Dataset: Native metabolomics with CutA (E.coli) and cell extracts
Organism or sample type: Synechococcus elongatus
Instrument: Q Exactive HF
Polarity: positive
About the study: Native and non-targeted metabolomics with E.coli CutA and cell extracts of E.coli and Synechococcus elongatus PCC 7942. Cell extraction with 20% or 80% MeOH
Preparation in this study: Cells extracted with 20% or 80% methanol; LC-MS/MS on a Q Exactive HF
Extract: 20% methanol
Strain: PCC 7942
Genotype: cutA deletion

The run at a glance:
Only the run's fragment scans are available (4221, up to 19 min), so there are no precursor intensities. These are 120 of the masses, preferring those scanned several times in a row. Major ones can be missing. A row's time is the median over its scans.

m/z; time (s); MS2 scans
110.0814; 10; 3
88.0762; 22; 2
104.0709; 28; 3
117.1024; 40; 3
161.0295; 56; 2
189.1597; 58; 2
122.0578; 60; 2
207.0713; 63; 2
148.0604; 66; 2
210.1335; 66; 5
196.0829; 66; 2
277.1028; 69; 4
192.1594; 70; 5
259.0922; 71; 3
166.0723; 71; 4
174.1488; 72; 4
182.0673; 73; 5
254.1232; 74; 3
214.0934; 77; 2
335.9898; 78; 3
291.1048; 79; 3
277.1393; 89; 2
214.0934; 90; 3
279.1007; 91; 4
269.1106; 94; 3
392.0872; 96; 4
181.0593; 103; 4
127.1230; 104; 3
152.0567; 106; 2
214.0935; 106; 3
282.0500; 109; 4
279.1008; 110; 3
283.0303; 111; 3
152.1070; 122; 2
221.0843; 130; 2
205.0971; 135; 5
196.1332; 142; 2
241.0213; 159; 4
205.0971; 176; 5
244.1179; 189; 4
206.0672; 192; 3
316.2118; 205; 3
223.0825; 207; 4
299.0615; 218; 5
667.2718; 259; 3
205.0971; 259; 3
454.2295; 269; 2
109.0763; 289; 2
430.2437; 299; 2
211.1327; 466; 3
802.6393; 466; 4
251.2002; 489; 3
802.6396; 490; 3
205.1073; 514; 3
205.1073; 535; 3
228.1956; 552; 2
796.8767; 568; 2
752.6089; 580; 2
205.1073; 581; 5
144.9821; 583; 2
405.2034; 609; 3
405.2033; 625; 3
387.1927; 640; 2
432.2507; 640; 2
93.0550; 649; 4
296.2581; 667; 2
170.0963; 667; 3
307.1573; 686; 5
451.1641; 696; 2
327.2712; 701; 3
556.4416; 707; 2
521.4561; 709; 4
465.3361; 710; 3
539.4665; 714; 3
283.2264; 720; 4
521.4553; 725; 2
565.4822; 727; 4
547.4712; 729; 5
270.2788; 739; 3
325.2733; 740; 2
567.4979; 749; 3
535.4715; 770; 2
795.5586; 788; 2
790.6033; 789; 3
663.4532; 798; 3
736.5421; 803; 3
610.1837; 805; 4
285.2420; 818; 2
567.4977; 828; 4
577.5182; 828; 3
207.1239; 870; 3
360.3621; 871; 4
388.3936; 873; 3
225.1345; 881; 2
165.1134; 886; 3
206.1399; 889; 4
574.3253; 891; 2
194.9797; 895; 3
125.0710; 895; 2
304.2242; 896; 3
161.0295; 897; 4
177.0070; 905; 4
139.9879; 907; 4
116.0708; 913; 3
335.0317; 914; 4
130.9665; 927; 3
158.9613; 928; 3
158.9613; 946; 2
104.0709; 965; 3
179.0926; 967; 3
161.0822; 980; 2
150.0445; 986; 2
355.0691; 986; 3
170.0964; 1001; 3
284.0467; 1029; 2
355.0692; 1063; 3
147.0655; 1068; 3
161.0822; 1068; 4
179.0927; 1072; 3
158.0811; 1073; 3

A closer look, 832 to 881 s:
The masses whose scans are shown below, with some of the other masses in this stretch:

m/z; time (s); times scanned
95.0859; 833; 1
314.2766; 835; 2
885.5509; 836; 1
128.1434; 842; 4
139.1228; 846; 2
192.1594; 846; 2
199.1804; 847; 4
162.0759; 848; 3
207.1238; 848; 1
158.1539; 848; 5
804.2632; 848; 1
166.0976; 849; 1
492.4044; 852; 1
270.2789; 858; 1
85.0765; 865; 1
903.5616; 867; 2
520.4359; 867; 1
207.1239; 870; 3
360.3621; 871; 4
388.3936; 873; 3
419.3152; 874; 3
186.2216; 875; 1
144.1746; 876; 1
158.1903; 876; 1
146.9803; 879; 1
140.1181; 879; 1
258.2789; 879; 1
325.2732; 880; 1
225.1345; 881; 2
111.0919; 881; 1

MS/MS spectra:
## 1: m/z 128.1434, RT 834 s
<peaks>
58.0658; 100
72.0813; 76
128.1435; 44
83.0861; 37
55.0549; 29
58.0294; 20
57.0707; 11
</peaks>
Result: Likely formula C8H17N ([M+H]+, ion C8H18N+). (p = 0.90).
Possible structures for C8H17N [M+H]+ (probability): N-ethylhex-2-en-1-amine, CCCC=CCNCC (10%); N,N,4-trimethylpent-3-en-1-amine, CC(C)=CCCN(C)C (8%); none of these (82%)

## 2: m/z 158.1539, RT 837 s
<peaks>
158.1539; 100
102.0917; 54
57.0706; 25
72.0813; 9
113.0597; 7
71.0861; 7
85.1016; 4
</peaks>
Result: Likely formula C9H19NO ([M+H]+, ion C9H20NO+). (p = 0.94)

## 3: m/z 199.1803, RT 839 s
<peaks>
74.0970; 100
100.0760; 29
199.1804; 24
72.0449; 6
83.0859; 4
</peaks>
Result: Likely formula C11H22N2O ([M+H]+, ion C11H23N2O+). (p = 0.96).
Possible structures for C11H22N2O [M+H]+ (probability): 3-cyclohexyl-1,1-diethylurea, CCN(CC)C(=O)NC1CCCCC1 (20%); none of these (80%)

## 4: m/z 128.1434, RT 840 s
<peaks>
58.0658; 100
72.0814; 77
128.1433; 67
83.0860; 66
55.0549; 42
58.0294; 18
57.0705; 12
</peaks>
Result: Likely formula C8H17N ([M+H]+, ion C8H18N+). (p = 0.90).
Possible structures for C8H17N [M+H]+ (probability): N-ethylhex-2-en-1-amine, CCCC=CCNCC (10%); N,N,4-trimethylpent-3-en-1-amine, CC(C)=CCCN(C)C (8%); none of these (82%)

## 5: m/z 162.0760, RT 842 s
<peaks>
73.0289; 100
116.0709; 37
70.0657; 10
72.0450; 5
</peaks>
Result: Composition C6H12NO4+; not identified further. (p = 0.99)

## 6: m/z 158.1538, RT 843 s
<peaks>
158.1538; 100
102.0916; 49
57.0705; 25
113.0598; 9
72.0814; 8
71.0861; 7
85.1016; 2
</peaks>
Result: Likely formula C9H19NO ([M+H]+, ion C9H20NO+). (p = 0.94)

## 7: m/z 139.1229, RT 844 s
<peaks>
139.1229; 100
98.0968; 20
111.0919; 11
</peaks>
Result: Composition C8H15N2+; not identified further. (p = 0.99)

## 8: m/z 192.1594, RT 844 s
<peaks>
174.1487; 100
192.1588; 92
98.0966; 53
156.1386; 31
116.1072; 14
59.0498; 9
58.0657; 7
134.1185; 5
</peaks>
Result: [M+H]+ of Triisopropanolamine (C9H21NO3); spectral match. C(C)(O)CN(CC(C)O)CC(C)O

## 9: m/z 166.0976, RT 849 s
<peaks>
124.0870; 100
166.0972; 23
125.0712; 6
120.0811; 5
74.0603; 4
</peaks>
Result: Neutral losses: C2H2O to 124.0870. Likely formula C8H11N3O ([M+H]+, ion C8H12N3O+). (p = 0.85)

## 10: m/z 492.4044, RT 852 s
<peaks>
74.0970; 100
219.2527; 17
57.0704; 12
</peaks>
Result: Ion formula probably C30H54NO4+. (p = 0.71)

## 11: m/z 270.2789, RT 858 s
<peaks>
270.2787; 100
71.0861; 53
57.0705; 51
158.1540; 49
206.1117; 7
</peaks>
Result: Likely formula C17H35NO ([M+H]+, ion C17H36NO+). (p = 0.97).
Possible structures for C17H35NO [M+H]+ (probability): N,N-bis(2-ethylhexyl)formamide, CCCCC(CC)CN(C=O)CC(CC)CCCC (15%); N,N-dioctylformamide, CCCCCCCCN(C=O)CCCCCCCC (6%); N-octylnonanamide, CCCCCCCCNC(=O)CCCCCCCC (4%); none of these (75%)

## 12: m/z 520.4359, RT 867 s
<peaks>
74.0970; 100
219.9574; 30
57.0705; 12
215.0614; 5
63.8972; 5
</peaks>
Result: Ion formula probably C32H58NO4+. (p = 0.59)

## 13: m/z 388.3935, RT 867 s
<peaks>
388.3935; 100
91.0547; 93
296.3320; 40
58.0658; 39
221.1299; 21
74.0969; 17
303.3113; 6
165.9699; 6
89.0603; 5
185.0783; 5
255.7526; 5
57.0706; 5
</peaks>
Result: [M]+ of C27H50N: N-Benzyldimethylstearyl ammonium, CCCCCCCCCCCCCCCCCC[N+](C)(C)Cc1ccccc1, or an isomer much like it. (p = 0.94)

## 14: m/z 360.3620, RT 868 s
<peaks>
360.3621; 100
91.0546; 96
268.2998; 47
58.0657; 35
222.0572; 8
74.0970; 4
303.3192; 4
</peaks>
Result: Composition C25H46N+; not identified further. (p = 1.00) Likely class: Benzene and substituted derivatives.

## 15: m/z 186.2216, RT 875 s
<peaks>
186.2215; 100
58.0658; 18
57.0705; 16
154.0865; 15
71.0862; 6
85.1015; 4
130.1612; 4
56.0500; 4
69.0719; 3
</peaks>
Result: Composition C12H28N+; not identified further. (p = 1.00)

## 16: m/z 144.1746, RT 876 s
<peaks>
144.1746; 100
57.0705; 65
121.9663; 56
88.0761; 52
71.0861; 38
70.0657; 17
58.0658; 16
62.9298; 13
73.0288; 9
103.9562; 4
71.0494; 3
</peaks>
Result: Ion formula probably C9H22N+.

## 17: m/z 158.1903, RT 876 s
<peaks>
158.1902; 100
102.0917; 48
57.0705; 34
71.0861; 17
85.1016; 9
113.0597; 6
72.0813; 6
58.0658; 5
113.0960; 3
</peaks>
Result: Likely formula C10H23N ([M+H]+, ion C10H24N+). (p = 1.00).
Possible structures for C10H23N [M+H]+ (probability): Decylamine, CCCCCCCCCCN (20%); N-methylnonan-1-amine, CCCCCCCCCNC (4%); none of these (76%)

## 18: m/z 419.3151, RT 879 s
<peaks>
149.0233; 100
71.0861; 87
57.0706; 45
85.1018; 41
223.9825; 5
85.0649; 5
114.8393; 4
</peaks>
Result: Small ions: 85.1018 C6H13+, 71.0861 C5H11+. No formula scored well. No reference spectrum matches.

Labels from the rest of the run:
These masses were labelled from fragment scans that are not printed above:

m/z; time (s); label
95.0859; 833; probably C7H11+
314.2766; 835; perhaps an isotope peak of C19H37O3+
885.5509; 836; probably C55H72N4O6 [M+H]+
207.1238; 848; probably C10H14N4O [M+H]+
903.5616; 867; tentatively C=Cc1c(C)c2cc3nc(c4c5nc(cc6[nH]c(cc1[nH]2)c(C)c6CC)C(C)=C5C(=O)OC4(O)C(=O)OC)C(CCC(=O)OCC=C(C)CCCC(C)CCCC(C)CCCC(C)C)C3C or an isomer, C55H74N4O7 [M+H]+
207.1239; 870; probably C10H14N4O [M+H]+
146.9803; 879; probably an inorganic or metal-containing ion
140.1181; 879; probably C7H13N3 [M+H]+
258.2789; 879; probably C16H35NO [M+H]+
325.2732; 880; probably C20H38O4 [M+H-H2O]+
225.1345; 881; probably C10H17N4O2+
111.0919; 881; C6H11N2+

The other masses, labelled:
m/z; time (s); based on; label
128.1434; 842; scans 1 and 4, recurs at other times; probably C8H17N [M+H]+ (perhaps background, or a peak's tail)
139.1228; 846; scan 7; C8H15N2+
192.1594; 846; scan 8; putatively Triisopropanolamine, C9H21NO3 [M+H]+, usually a lab contaminant
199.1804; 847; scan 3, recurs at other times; probably C11H22N2O [M+H]+ (perhaps background, or a peak's tail)
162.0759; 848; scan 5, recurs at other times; C6H12NO4+ (perhaps background, or a peak's tail)
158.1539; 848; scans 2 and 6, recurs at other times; probably C9H19NO [M+H]+ (perhaps background, or a peak's tail)
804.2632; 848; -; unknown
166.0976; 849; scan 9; probably C8H11N3O [M+H]+
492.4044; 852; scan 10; tentatively C30H54NO4+
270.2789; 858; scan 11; probably C17H35NO [M+H]+
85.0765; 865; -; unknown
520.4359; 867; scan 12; tentatively C32H58NO4+
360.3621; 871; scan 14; C25H46N+
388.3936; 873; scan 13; N-Benzyldimethylstearyl ammonium or an isomer, C27H50N [M]+, usually a lab contaminant
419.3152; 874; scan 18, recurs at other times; unknown (perhaps background, or a peak's tail)
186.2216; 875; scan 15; C12H28N+
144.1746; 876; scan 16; tentatively C9H22N+
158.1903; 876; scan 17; probably C10H23N [M+H]+